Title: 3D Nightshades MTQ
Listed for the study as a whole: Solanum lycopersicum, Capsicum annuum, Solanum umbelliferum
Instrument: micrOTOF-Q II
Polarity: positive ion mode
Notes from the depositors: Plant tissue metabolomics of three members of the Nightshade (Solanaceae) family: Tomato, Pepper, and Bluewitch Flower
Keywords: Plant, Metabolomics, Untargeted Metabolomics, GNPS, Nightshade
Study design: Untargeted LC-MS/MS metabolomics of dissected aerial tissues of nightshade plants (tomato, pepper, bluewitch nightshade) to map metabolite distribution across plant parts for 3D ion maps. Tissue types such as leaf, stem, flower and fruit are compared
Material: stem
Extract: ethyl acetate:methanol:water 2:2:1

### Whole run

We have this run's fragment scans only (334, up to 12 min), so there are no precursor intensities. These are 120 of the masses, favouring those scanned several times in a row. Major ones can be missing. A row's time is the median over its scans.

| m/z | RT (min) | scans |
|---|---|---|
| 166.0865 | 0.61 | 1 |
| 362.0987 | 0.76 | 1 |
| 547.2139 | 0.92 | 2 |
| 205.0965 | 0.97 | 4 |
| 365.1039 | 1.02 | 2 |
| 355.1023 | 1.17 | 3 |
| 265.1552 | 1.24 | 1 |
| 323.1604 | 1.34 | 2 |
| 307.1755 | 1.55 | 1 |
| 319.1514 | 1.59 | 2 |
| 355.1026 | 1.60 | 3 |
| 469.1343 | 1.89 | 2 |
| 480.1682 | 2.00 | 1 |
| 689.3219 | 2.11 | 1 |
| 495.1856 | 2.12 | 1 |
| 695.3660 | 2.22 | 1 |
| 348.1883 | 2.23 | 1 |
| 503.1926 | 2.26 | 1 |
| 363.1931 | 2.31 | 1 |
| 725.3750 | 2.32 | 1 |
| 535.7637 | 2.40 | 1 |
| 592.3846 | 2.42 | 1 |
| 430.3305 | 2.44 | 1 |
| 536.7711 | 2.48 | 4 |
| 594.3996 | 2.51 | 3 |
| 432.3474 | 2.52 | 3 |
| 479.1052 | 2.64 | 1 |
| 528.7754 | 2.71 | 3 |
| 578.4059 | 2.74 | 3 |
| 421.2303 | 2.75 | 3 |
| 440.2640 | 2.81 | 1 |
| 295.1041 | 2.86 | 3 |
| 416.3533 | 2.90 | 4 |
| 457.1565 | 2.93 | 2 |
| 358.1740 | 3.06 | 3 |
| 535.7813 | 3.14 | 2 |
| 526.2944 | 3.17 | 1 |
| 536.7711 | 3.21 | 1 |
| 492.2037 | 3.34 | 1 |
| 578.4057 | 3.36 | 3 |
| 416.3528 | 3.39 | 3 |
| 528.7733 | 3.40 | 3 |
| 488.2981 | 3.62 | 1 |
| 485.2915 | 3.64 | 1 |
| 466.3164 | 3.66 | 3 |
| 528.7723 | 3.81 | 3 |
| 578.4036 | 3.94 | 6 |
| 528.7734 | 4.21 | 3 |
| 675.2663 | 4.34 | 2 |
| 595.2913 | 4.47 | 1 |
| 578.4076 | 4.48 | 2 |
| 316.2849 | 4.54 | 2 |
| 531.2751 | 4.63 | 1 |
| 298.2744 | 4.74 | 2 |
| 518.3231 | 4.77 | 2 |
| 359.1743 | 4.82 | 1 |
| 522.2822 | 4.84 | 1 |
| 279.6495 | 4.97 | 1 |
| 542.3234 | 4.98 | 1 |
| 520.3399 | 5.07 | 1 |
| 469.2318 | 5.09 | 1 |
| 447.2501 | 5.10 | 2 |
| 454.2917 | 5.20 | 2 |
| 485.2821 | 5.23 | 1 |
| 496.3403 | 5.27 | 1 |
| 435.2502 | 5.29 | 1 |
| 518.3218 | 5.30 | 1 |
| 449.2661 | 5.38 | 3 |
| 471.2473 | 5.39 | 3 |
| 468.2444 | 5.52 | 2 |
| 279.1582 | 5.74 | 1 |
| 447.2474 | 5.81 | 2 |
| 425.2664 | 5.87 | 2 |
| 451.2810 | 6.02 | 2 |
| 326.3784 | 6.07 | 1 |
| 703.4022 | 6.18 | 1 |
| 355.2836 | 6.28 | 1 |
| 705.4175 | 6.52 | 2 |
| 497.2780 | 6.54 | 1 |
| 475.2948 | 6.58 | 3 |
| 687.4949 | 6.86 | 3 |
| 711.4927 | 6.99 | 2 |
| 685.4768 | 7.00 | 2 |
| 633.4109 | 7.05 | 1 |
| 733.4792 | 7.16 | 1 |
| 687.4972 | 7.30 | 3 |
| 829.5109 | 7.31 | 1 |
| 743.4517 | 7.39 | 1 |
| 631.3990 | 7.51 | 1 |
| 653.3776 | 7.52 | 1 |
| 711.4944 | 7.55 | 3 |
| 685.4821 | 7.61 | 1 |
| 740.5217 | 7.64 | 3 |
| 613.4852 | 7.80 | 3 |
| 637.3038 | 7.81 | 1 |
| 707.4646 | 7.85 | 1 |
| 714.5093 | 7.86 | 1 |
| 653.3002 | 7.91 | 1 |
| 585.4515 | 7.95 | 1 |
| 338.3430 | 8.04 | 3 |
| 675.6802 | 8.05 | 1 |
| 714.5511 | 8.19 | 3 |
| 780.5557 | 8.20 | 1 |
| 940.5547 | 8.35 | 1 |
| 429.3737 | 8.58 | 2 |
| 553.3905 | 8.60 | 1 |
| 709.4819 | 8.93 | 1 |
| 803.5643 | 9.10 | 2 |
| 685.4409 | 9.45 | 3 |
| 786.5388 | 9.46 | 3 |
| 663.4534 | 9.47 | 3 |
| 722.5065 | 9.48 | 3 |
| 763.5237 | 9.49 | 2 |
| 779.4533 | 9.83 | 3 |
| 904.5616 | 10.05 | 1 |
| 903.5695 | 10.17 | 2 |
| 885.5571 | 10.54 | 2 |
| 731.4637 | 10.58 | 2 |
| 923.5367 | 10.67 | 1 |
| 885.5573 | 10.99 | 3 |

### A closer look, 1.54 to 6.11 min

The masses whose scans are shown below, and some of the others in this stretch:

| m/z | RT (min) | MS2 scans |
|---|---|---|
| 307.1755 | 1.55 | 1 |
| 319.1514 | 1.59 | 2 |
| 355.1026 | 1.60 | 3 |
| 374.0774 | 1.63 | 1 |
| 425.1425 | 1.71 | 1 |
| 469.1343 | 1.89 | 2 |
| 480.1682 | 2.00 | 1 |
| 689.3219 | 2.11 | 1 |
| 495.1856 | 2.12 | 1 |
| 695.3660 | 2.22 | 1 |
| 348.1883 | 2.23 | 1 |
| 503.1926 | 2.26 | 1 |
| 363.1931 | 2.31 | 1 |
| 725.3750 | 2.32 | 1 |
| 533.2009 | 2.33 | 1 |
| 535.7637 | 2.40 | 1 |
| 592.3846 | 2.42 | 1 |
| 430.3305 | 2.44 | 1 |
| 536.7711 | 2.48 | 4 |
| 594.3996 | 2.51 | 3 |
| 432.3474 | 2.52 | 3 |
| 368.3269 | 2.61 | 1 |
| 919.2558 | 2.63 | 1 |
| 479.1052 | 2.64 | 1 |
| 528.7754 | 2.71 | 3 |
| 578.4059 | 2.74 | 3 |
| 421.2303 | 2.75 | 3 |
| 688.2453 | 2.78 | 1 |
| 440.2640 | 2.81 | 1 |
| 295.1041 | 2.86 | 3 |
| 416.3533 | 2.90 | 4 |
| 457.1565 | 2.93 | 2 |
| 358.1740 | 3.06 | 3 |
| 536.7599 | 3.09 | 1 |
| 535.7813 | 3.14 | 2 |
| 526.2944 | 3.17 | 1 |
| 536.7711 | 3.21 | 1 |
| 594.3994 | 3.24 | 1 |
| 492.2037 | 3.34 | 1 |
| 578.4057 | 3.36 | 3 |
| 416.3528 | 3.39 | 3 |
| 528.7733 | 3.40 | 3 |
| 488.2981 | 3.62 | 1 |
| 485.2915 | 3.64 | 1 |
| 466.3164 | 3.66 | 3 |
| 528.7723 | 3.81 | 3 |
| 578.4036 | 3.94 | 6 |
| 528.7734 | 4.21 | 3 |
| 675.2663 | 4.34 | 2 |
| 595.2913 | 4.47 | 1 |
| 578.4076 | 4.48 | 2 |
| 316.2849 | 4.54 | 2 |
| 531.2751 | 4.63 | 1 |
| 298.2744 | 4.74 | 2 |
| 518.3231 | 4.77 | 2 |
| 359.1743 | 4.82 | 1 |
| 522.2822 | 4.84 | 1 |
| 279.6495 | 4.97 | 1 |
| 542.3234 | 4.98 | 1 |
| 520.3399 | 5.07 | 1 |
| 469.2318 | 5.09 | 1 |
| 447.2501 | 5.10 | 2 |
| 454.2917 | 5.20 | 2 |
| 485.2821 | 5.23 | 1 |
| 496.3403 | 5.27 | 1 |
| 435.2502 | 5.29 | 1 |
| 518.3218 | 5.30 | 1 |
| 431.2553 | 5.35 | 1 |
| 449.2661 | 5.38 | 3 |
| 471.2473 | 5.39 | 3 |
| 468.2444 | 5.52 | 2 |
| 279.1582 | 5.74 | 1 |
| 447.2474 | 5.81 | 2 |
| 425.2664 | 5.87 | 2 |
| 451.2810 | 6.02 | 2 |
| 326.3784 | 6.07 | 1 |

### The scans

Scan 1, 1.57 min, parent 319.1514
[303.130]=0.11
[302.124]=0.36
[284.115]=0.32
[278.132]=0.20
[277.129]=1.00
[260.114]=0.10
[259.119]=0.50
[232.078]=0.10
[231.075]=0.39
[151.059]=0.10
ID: Tentative composition C14H19N6O3+.
Assigned peaks:
m/z 151.059 C6H7N4O+
m/z 231.075 C12H11N2O3+ (loss of C2H8N4)
m/z 259.119 C13H15N4O2+ (loss of CH4N2O)
m/z 260.114 C12H14N5O2+ (loss of C2H5NO)
m/z 277.129 C13H17N4O3+ (loss of CH2N2)
m/z 284.115 C14H14N5O2+ (loss of H2O + NH3)
m/z 302.124 C14H16N5O3+ (loss of NH3)

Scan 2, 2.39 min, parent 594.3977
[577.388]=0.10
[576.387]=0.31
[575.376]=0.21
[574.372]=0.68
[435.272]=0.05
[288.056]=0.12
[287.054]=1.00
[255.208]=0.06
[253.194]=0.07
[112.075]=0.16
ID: Tentative composition C33H56NO8+. Likely class: Steroids and steroid derivatives.
Assigned peaks:
m/z 112.075 C6H10NO+
m/z 253.194 C19H25+
m/z 255.208 C19H27+
m/z 287.054 C15H11O6+
m/z 435.272 C25H39O6+
m/z 576.387 C33H54NO7+ (loss of H2O)

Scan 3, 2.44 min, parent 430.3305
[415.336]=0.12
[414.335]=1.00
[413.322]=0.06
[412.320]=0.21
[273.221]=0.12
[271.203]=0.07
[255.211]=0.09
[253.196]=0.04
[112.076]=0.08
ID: C27H44NO3+; most likely C27H43NO3 as [M+H]+. No structure assigned.

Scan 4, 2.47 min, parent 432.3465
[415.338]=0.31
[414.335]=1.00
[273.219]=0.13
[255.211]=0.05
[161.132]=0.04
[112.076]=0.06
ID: Tentatively CC1CNC2C(C)C3C(CC4C5CCC6CC(O)CCC6(C)C5CCC43C)OC2(O)C1 or a related isomer (C27H45NO3, [M+H]+). Likely class: Steroids and steroid derivatives.
Structure candidates for C27H45NO3 [M+H]+, most likely first:
CC1CNC2C(C)C3C(CC4C5CCC6CC(O)CCC6(C)C5CCC43C)OC2(O)C1 (35%)
CC1CNC2(CC1O)OC1CC3C4CCC5CC(O)CCC5(C)C4CCC3(C)C1C2C (6%)
Peimine, CC1CCC2N(C1)CC1C3CC4C(CC(O)C5CC(O)CCC54C)C3CCC1C2(C)O (3%)
not listed (56%)
Assigned peaks:
m/z 112.076 C6H10NO+
m/z 161.132 C12H17+
m/z 255.211 C19H27+
m/z 273.219 C19H29O+
m/z 414.335 C27H44NO2+ (loss of H2O)

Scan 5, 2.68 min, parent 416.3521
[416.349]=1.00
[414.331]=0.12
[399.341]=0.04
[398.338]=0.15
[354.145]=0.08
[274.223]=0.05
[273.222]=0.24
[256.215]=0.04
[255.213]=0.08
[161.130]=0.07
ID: [M+H]+ of C27H45NO2; best candidate, uncertain: Tomatidine, CC1CCC2(NC1)OC1CC3C4CCC5CC(O)CCC5(C)C4CCC3(C)C1C2C.

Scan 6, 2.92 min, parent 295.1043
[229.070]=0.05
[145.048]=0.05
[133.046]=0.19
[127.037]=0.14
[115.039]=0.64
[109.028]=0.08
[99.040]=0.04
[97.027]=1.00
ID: Tentative composition C11H19O9+. This scan alone may not settle the call.
Assigned peaks:
m/z 97.027 C5H5O2+
m/z 109.028 C6H5O2+
m/z 115.039 C5H7O3+
m/z 127.037 C6H7O3+
m/z 145.048 C6H9O4+
m/z 229.070 C10H13O6+

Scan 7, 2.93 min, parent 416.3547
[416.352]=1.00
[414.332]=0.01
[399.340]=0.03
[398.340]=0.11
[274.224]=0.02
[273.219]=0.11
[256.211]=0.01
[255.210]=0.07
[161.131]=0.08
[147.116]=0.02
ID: [M+H]+ of C27H45NO2, probably Tomatidine, CC1CCC2(NC1)OC1CC3C4CCC5CC(O)CCC5(C)C4CCC3(C)C1C2C. Likely class: Steroids and steroid derivatives.
Structure candidates for C27H45NO2 [M+H]+, most likely first:
Tomatidine, CC1CCC2(NC1)OC1CC3C4CCC5CC(O)CCC5(C)C4CCC3(C)C1C2C (75%)
not listed (25%)
Assigned peaks:
m/z 147.116 C11H15+
m/z 161.131 C12H17+
m/z 255.210 C19H27+
m/z 273.219 C19H29O+
m/z 398.340 C27H44NO+ (loss of H2O)
m/z 416.352 C27H46NO2+ (precursor)

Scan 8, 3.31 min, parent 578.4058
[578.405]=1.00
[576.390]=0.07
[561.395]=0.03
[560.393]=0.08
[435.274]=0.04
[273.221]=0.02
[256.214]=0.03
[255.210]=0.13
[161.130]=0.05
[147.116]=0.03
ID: Tentatively CC1CCC2(NC1)OC1CC3C4CCC5CC(OC6OC(CO)C(O)C(O)C6O)CCC5(C)C4CCC3(C)C1C2C or a related isomer (C33H55NO7, [M+H]+). Likely class: Steroids and steroid derivatives.
Assigned peaks:
m/z 147.116 C11H15+
m/z 255.210 C19H27+
m/z 273.221 C19H29O+
m/z 435.274 C25H39O6+
m/z 560.393 C33H54NO6+ (loss of H2O)
m/z 578.405 C33H56NO7+ (precursor)

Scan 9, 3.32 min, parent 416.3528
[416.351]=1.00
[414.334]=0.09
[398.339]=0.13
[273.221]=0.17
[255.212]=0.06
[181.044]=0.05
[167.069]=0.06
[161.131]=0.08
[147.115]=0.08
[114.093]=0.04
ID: [M+H]+ of C27H45NO2; best candidate, uncertain: Tomatidine, CC1CCC2(NC1)OC1CC3C4CCC5CC(O)CCC5(C)C4CCC3(C)C1C2C. Likely class: Steroids and steroid derivatives.
Structure candidates for C27H45NO2 [M+H]+, most likely first:
Tomatidine, CC1CCC2(NC1)OC1CC3C4CCC5CC(O)CCC5(C)C4CCC3(C)C1C2C (58%)
Teinemine, CC1CCC(C(C)C2C(O)CC3C4CC=C5CC(O)CCC5(C)C4CCC32C)NC1 (6%)
CC1=C(CCC(C)CN)OC2CC3C4CCC5CC(O)CCC5(C)C4CCC3(C)C12 (5%)
not listed (31%)
Assigned peaks:
m/z 147.115 C11H15+
m/z 161.131 C12H17+
m/z 255.212 C19H27+
m/z 273.221 C19H29O+
m/z 398.339 C27H44NO+ (loss of H2O)
m/z 416.351 C27H46NO2+ (precursor)

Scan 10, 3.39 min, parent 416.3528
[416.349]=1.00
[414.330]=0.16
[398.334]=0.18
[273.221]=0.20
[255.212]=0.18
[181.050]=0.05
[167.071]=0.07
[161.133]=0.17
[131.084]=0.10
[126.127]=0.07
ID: Tentatively Tomatidine, CC1CCC2(NC1)OC1CC3C4CCC5CC(O)CCC5(C)C4CCC3(C)C1C2C or a related isomer (C27H45NO2, [M+H]+).

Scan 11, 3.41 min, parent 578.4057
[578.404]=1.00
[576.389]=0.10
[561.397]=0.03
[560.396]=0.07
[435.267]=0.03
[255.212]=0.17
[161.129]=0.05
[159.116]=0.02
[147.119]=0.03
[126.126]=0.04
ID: Tentatively CC1CCC2(NC1)OC1CC3C4CCC5CC(OC6OC(CO)C(O)C(O)C6O)CCC5(C)C4CCC3(C)C1C2C or a related isomer (C33H55NO7, [M+H]+).
Assigned peaks:
m/z 126.126 C8H16N+
m/z 159.116 C12H15+
m/z 255.212 C19H27+
m/z 435.267 C25H39O6+
m/z 560.396 C33H54NO6+ (loss of H2O)
m/z 578.404 C33H56NO7+ (precursor)

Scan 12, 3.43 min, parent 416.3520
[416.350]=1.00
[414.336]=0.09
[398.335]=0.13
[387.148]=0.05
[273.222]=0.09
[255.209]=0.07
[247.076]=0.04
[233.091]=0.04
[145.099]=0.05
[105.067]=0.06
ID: Tentatively Tomatidine, CC1CCC2(NC1)OC1CC3C4CCC5CC(O)CCC5(C)C4CCC3(C)C1C2C or a related isomer (C27H45NO2, [M+H]+).

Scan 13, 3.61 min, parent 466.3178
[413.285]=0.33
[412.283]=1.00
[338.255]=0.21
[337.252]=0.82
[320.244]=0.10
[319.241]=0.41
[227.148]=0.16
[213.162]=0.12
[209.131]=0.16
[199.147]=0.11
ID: [M+H]+ of C26H43NO6; best candidate, uncertain: glycocholic acid, CC(CCC(=O)NCC(=O)O)C1CCC2C3C(O)CC4CC(O)CCC4(C)C3CC(O)C12C. Likely class: Steroids and steroid derivatives.
Structure candidates for C26H43NO6 [M+H]+, most likely first:
glycocholic acid, CC(CCC(=O)NCC(=O)O)C1CCC2C3C(O)CC4CC(O)CCC4(C)C3CC(O)C12C (57%)
CC(CCC(=O)NCC(=O)O)C1CCC2C3(O)CCC4CC(O)CCC4(C)C3CC(O)C12C (6%)
not listed (37%)
Assigned peaks:
m/z 199.147 C15H19+
m/z 209.131 C16H17+
m/z 213.162 C16H21+
m/z 319.241 C24H31+
m/z 337.252 C24H33O+
m/z 412.283 C26H38NO3+ (loss of 3 H2O)

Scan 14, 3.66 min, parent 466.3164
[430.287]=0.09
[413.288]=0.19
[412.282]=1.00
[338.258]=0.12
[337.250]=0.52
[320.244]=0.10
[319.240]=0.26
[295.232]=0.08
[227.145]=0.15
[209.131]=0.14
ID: [M+H]+ of C26H43NO6; best candidate, uncertain: glycocholic acid, CC(CCC(=O)NCC(=O)O)C1CCC2C3C(O)CC4CC(O)CCC4(C)C3CC(O)C12C. Likely class: Steroids and steroid derivatives.
Structure candidates for C26H43NO6 [M+H]+, most likely first:
glycocholic acid, CC(CCC(=O)NCC(=O)O)C1CCC2C3C(O)CC4CC(O)CCC4(C)C3CC(O)C12C (68%)
CC(CCC(=O)NCC(=O)O)C1CCC2C3(O)CCC4CC(O)CCC4(C)C3CC(O)C12C (6%)
not listed (26%)
Assigned peaks:
m/z 209.131 C16H17+
m/z 319.240 C24H31+
m/z 337.250 C24H33O+
m/z 412.282 C26H38NO3+ (loss of 3 H2O)

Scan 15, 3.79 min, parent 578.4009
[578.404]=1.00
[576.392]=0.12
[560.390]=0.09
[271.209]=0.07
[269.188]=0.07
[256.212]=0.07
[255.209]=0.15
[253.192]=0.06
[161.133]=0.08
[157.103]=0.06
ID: Tentatively CC1CCC2(NC1)OC1CC3C4CCC5CC(OC6OC(CO)C(O)C(O)C6O)CCC5(C)C4CCC3(C)C1C2C or a related isomer (C33H55NO7, [M+H]+).
Structure candidates for C33H55NO7 [M+H]+, most likely first:
CC1CCC2(NC1)OC1CC3C4CCC5CC(OC6OC(CO)C(O)C(O)C6O)CCC5(C)C4CCC3(C)C1C2C (44%)
Capsicastrine, CC1CCC(C(C)C2C(O)CC3C4CC=C5CC(OC6OC(CO)C(O)C(O)C6O)CCC5(C)C4CCC32C)NC1 (19%)
not listed (37%)
Assigned peaks:
m/z 161.133 C12H17+
m/z 253.192 C19H25+
m/z 255.209 C19H27+
m/z 269.188 C19H25O+
m/z 560.390 C33H54NO6+ (loss of H2O)
m/z 578.404 C33H56NO7+ (precursor)

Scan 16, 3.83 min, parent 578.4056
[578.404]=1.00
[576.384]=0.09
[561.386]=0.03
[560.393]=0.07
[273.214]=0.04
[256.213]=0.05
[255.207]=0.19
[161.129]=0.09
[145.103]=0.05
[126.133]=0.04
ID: Tentative composition C33H56NO7+.

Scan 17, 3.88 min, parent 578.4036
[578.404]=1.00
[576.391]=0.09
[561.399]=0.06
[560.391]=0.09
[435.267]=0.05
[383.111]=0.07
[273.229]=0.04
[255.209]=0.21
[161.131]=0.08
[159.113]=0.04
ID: C33H56NO7+; most likely C33H55NO7 as [M+H]+. No structure assigned. Likely class: Steroids and steroid derivatives. This scan alone may not settle the call.
Structure candidates for C33H55NO7 [M+H]+, most likely first:
CC1CCC2(NC1)OC1CC3C4CCC5CC(OC6OC(CO)C(O)C(O)C6O)CCC5(C)C4CCC3(C)C1C2C (48%)
Capsicastrine, CC1CCC(C(C)C2C(O)CC3C4CC=C5CC(OC6OC(CO)C(O)C(O)C6O)CCC5(C)C4CCC32C)NC1 (5%)
not listed (47%)
Assigned peaks:
m/z 161.131 C12H17+
m/z 255.209 C19H27+
m/z 435.267 C25H39O6+
m/z 560.391 C33H54NO6+ (loss of H2O)
m/z 578.404 C33H56NO7+ (precursor)

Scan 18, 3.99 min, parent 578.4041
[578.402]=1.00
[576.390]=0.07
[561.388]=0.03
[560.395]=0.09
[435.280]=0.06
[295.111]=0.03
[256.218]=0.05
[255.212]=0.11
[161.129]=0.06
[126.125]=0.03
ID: Tentatively CC1CCC2(NC1)OC1CC3C4CCC5CC(OC6OC(CO)C(O)C(O)C6O)CCC5(C)C4CCC3(C)C1C2C or a related isomer (C33H55NO7, [M+H]+).

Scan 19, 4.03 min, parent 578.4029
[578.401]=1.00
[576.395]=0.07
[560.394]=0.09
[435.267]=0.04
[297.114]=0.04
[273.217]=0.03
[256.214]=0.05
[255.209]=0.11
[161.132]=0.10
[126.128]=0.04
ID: Tentatively CC1CCC2(NC1)OC1CC3C4CCC5CC(OC6OC(CO)C(O)C(O)C6O)CCC5(C)C4CCC3(C)C1C2C or a related isomer (C33H55NO7, [M+H]+). Likely class: Steroids and steroid derivatives. This scan alone may not settle the call.
Assigned peaks:
m/z 126.128 C8H16N+
m/z 161.132 C12H17+
m/z 255.209 C19H27+
m/z 273.217 C19H29O+
m/z 435.267 C25H39O6+
m/z 560.394 C33H54NO6+ (loss of H2O)

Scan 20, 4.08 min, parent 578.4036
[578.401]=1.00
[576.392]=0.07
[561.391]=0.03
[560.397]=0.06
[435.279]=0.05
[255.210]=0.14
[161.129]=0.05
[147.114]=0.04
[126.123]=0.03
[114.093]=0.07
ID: Tentative composition C33H56NO7+.

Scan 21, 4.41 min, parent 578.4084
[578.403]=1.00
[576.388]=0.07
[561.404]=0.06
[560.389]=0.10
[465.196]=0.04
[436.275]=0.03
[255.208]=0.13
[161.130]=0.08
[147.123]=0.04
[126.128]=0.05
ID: Tentatively CC1CCC2(NC1)OC1CC3C4CCC5CC(OC6OC(CO)C(O)C(O)C6O)CCC5(C)C4CCC3(C)C1C2C or a related isomer (C33H55NO7, [M+H]+). Likely class: Steroids and steroid derivatives. This scan alone may not settle the call.
Assigned peaks:
m/z 126.128 C8H16N+
m/z 161.130 C12H17+
m/z 255.208 C19H27+
m/z 560.389 C33H54NO6+ (loss of H2O)
m/z 578.403 C33H56NO7+ (precursor)

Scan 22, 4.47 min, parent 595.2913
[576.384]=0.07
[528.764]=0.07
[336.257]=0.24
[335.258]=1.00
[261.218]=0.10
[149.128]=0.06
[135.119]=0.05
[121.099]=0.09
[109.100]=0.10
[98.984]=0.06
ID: Tentatively the lipid LPI 18:3 (C27H47O12P, [M+H]+).
Assigned peaks:
m/z 98.984 H4O4P+
m/z 109.100 C8H13+
m/z 121.099 C9H13+
m/z 261.218 C18H29O+
m/z 335.258 C21H35O3+

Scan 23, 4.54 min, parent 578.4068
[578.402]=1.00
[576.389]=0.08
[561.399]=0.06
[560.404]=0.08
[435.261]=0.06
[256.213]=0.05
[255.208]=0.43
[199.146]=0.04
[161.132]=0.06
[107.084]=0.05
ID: Tentatively CC1CCC2(NC1)OC1CC3C4CCC5CC(OC6OC(CO)C(O)C(O)C6O)CCC5(C)C4CCC3(C)C1C2C or a related isomer (C33H55NO7, [M+H]+). Likely class: Steroids and steroid derivatives. This scan alone may not settle the call.
Assigned peaks:
m/z 107.084 C8H11+
m/z 161.132 C12H17+
m/z 199.146 C15H19+
m/z 255.208 C19H27+
m/z 578.402 C33H56NO7+ (precursor)

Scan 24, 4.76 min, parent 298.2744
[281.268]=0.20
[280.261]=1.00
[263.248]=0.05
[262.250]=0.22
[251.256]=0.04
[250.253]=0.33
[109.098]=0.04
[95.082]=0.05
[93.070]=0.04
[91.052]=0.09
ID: Tentative composition C18H36NO2+. Another ion of the same compound would help confirm this.
Assigned peaks:
m/z 93.070 C7H9+
m/z 250.253 C17H32N+ (loss of CH4O2)
m/z 262.250 C18H32N+ (loss of 2 H2O)
m/z 280.261 C18H34NO+ (loss of H2O)

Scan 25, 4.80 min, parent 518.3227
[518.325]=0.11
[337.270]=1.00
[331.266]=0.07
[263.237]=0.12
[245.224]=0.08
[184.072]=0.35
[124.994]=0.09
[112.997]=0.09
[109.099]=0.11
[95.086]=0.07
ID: C26H49NO7P+; most likely C26H48NO7P as [M+H]+. No structure assigned. Likely class: Glycerophospholipids. This scan alone may not settle the call.
Assigned peaks:
m/z 95.086 C7H11+
m/z 109.099 C8H13+
m/z 184.072 C5H15NO4P+
m/z 245.224 C18H29+
m/z 263.237 C18H31O+
m/z 337.270 C21H37O3+
m/z 518.325 C26H49NO7P+ (precursor)

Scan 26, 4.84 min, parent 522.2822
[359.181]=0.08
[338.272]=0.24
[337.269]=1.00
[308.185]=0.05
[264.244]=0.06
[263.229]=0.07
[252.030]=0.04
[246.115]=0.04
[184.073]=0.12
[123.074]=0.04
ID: Tentatively the lipid LPS 18:2 (C24H44NO9P, [M+H]+).
Assigned peaks:
m/z 308.185 C17H26NO4+
m/z 337.269 C21H37O3+

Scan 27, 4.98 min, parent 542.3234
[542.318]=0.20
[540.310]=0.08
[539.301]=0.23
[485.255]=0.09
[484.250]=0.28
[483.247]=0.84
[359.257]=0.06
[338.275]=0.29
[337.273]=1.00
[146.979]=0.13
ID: C26H50NNaO7P+; most likely C26H50NO7P as [M+Na]+. No structure assigned. Likely class: Glycerophospholipids.
Assigned peaks:
m/z 483.247 C23H41NaO7P+ (loss of C3H9N)
m/z 542.318 C26H50NNaO7P+ (precursor)

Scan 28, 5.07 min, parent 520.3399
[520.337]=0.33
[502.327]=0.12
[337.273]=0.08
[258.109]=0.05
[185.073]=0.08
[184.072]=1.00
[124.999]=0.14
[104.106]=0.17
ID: Tentatively the lipid LPC 18:2 (C26H50NO7P, [M+H]+).
Assigned peaks:
m/z 104.106 C5H14NO+
m/z 124.999 C2H6O4P+
m/z 184.072 C5H15NO4P+
m/z 337.273 C21H37O3+
m/z 502.327 C26H49NO6P+ (loss of H2O)
m/z 520.337 C26H51NO7P+ (precursor)

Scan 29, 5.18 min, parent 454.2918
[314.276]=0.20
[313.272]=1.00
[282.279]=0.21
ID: Likely the lipid LPE 16:0 (C21H44NO7P, [M+H]+).
Assigned peaks:
m/z 282.279 C18H36NO+
m/z 313.272 C19H37O3+

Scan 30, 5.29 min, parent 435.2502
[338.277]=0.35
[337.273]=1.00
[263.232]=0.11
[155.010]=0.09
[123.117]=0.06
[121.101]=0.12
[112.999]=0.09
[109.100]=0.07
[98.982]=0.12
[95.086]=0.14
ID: Likely the lipid LPA 18:2 (C21H39O7P, [M+H]+).
Assigned peaks:
m/z 95.086 C7H11+
m/z 98.982 H4O4P+
m/z 109.100 C8H13+
m/z 112.999 CH6O4P+
m/z 121.101 C9H13+
m/z 123.117 C9H15+
m/z 337.273 C21H37O3+ (loss of H3PO4)

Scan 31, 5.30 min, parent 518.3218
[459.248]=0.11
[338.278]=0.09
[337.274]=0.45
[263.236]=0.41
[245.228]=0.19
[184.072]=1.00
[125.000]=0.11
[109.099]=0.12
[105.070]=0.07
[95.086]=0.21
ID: Tentatively the lipid LPC 18:3 (C26H48NO7P, [M+H]+).
Assigned peaks:
m/z 95.086 C7H11+
m/z 105.070 C8H9+
m/z 109.099 C8H13+
m/z 125.000 C2H6O4P+
m/z 184.072 C5H15NO4P+
m/z 263.236 C18H31O+
m/z 337.274 C21H37O3+
m/z 459.248 C23H40O7P+ (loss of C3H9N)

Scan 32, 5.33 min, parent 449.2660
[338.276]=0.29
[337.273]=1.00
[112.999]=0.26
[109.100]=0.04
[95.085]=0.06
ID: Tentatively CCCCCC=CCC=CCCCCCCCC(=O)OCC(O)COP(=O)(O)OC or a related isomer (C22H41O7P, [M+H]+). Likely class: Glycerophospholipids.
Assigned peaks:
m/z 95.085 C7H11+
m/z 109.100 C8H13+
m/z 112.999 CH6O4P+
m/z 337.273 C21H37O3+

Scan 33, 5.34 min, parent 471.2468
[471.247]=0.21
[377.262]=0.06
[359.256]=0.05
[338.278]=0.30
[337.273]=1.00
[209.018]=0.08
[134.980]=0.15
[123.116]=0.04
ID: Comes out with scan 32, and together they fit one molecule, C22H41O7P, as [M+H]+ there and [M+Na]+ here. So this ion is probably C22H41NaO7P+.
Structure candidates for C22H41O7P [M+Na]+, most likely first:
CCCCCC=CCC=CCCCCCCCC(=O)OCC(O)COP(=O)(O)OC (48%)
CCCCCC=CCC=CCCCCCCCC(=O)OC(CO)COP(=O)(O)OC (in silico) (6%)
not listed (46%)
Assigned peaks:
m/z 123.116 C9H15+
m/z 134.980 CH5NaO4P+
m/z 359.256 C21H36NaO3+
m/z 377.262 C21H38NaO4+ (loss of CH3O3P)
m/z 471.247 C22H41NaO7P+ (precursor)

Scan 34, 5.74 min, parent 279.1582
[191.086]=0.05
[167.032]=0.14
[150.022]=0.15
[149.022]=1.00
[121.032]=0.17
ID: Tentatively Dibutyl phthalate, CCCCOC(=O)c1ccccc1C(=O)OCCCC or a related isomer (C16H22O4, [M+H]+). Likely class: Benzene and substituted derivatives.
Assigned peaks:
m/z 149.022 C8H5O3+
m/z 167.032 C8H7O4+
m/z 191.086 C15H11+

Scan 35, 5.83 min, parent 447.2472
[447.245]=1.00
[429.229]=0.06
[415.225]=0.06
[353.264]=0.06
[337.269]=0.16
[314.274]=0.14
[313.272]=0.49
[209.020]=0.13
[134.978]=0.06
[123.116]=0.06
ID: Tentatively CCCCCCCCCCCCCCCC(=O)OCC(O)COP(=O)(O)OC or a related isomer (C20H41O7P, [M+Na]+).
Assigned peaks:
m/z 123.116 C9H15+
m/z 313.272 C19H37O3+
m/z 337.269 C19H38NaO3+
m/z 353.264 C19H38NaO4+ (loss of CH3O3P)
m/z 447.245 C20H41NaO7P+ (precursor)

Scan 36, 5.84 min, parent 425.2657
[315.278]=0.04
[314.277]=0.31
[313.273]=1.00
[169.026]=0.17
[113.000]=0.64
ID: Elutes with scan 35, and together they fit one molecule, C20H41O7P, as [M+Na]+ there and [M+H]+ here. Tentatively CCCCCCCCCCCCCCCC(=O)OCC(O)COP(=O)(O)OC or a related isomer (C20H41O7P, [M+H]+). Likely class: Glycerophospholipids.
Assigned peaks:
m/z 113.000 CH6O4P+
m/z 313.273 C19H37O3+

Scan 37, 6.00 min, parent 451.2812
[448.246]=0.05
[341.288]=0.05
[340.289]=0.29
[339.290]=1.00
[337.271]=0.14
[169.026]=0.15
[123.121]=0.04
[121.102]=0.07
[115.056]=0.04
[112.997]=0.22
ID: C22H44O7P+; most likely C22H43O7P as [M+H]+. No structure assigned. Likely class: Glycerophospholipids.
Structure candidates for C22H43O7P [M+H]+, most likely first:
CCCCCCCCC=CCCCCCCCC(=O)OCC(O)COP(=O)(O)OC (44%)
CCCCCCCCC=CCCCCCCCC(=O)OC(CO)COP(=O)(O)OC (22%)
not listed (34%)
Assigned peaks:
m/z 121.102 C9H13+
m/z 337.271 C21H37O3+
m/z 339.290 C21H39O3+

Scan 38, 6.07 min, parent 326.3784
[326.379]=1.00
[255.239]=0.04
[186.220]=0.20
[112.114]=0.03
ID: Tentatively Didecyl-dimethylammonium, CCCCCCCCCC[N+](C)(C)CCCCCCCCCC or a related isomer (C22H48N, [M]+).
Assigned peaks:
m/z 186.220 C12H28N+
m/z 326.379 C22H48N+ (precursor)

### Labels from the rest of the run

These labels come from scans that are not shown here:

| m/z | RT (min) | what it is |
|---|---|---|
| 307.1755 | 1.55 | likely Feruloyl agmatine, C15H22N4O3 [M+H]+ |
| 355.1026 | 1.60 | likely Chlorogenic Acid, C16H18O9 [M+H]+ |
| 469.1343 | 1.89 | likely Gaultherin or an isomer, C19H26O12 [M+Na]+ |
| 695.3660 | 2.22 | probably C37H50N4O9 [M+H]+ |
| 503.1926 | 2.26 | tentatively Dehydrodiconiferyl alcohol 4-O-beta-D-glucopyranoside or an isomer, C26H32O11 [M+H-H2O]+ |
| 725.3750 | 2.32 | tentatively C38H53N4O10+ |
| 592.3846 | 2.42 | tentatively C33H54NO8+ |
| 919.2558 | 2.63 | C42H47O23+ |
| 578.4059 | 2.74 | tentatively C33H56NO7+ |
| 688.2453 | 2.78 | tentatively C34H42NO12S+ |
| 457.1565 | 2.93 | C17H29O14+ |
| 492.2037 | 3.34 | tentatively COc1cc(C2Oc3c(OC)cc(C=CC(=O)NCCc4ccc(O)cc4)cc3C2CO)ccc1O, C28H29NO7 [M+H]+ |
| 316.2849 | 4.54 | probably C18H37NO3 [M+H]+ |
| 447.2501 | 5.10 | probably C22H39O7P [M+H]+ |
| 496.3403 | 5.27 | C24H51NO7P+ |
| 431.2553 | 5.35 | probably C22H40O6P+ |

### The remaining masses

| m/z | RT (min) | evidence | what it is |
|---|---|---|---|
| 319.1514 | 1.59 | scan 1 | tentatively C14H19N6O3+ |
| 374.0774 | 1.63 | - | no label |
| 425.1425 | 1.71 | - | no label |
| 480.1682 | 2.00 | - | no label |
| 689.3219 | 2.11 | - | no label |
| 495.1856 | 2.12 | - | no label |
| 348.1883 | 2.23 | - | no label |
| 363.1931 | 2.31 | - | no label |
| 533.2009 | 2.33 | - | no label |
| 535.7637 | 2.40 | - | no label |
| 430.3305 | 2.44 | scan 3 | probably C27H43NO3 [M+H]+ |
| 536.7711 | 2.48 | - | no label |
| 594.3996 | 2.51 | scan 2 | tentatively C33H56NO8+ |
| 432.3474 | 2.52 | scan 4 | tentatively CC1CNC2C(C)C3C(CC4C5CCC6CC(O)CCC6(C)C5CCC43C)OC2(O)C1 or an isomer, C27H45NO3 [M+H]+ |
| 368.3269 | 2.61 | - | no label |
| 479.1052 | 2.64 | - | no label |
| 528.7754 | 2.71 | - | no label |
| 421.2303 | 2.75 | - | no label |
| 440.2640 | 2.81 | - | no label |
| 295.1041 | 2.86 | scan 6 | tentatively C11H19O9+ |
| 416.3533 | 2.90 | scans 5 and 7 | likely Tomatidine, C27H45NO2 [M+H]+ |
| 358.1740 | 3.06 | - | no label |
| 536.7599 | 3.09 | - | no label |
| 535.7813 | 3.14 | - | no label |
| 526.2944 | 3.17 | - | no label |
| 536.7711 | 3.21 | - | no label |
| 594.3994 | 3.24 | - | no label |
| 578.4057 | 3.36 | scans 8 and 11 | tentatively CC1CCC2(NC1)OC1CC3C4CCC5CC(OC6OC(CO)C(O)C(O)C6O)CCC5(C)C4CCC3(C)C1C2C or an isomer, C33H55NO7 [M+H]+ |
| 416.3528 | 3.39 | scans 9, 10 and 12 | tentatively Tomatidine, C27H45NO2 [M+H]+ |
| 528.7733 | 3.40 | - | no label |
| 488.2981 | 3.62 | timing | probably [M+Na]+ of the molecule that gives 466.3164 (tentatively glycocholic acid) |
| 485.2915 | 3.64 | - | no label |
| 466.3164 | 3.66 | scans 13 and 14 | tentatively glycocholic acid, C26H43NO6 [M+H]+ |
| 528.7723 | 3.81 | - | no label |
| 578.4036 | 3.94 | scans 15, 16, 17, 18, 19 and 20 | tentatively CC1CCC2(NC1)OC1CC3C4CCC5CC(OC6OC(CO)C(O)C(O)C6O)CCC5(C)C4CCC3(C)C1C2C or an isomer, C33H55NO7 [M+H]+ |
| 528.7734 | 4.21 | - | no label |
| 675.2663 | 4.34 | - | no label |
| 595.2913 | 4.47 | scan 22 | tentatively LPI 18:3, C27H47O12P [M+H]+ |
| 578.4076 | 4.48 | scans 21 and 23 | tentatively CC1CCC2(NC1)OC1CC3C4CCC5CC(OC6OC(CO)C(O)C(O)C6O)CCC5(C)C4CCC3(C)C1C2C or an isomer, C33H55NO7 [M+H]+ |
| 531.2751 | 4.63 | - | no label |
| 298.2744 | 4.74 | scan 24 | tentatively C18H36NO2+ |
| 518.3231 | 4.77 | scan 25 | probably C26H48NO7P [M+H]+ |
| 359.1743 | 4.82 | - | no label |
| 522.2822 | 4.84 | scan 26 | tentatively LPS 18:2, C24H44NO9P [M+H]+ |
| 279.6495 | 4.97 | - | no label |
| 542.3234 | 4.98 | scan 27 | probably C26H50NO7P [M+Na]+ |
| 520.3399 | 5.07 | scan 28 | tentatively LPC 18:2, C26H50NO7P [M+H]+ |
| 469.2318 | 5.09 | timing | probably [M+Na]+ of the molecule that gives 447.2501 (C22H39O7P) |
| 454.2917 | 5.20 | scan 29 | likely LPE 16:0, C21H44NO7P [M+H]+ |
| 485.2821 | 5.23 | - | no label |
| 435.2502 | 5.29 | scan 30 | likely LPA 18:2, C21H39O7P [M+H]+ |
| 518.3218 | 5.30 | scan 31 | tentatively LPC 18:3, C26H48NO7P [M+H]+ |
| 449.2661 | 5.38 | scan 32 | tentatively CCCCCC=CCC=CCCCCCCCC(=O)OCC(O)COP(=O)(O)OC or an isomer, C22H41O7P [M+H]+ |
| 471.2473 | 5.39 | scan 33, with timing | probably [M+Na]+ of the molecule that gives 449.2661 (tentatively CCCCCC=CCC=CCCCCCCCC(=O)OCC(O)COP(=O)(O)OC or an isomer) |
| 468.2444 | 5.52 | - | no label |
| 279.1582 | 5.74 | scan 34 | tentatively Dibutyl phthalate or an isomer, C16H22O4 [M+H]+, usually a lab contaminant |
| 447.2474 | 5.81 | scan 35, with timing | probably [M+Na]+ of the molecule that gives 425.2664 (tentatively CCCCCCCCCCCCCCCC(=O)OCC(O)COP(=O)(O)OC or an isomer) |
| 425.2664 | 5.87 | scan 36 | tentatively CCCCCCCCCCCCCCCC(=O)OCC(O)COP(=O)(O)OC or an isomer, C20H41O7P [M+H]+ |
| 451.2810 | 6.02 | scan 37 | probably C22H43O7P [M+H]+ |
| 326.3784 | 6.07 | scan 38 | tentatively Didecyl-dimethylammonium or an isomer, C22H48N [M]+, usually a lab contaminant |

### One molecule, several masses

- At 3.66 min, 2 masses probably come from one molecule, tentatively glycocholic acid (C26H43NO6): 466.3164 [M+H]+ and 488.2981 [M+Na]+.
- At 5.10 min, 2 masses probably come from one molecule, C22H39O7P: 447.2501 [M+H]+ and 469.2318 [M+Na]+.
- At 5.38 min, 2 masses probably come from one molecule, tentatively CCCCCC=CCC=CCCCCCCCC(=O)OCC(O)COP(=O)(O)OC or an isomer (C22H41O7P): 449.2661 [M+H]+ and 471.2473 [M+Na]+.
- At 5.87 min, 2 masses probably come from one molecule, tentatively CCCCCCCCCCCCCCCC(=O)OCC(O)COP(=O)(O)OC or an isomer (C20H41O7P): 425.2664 [M+H]+ and 447.2474 [M+Na]+.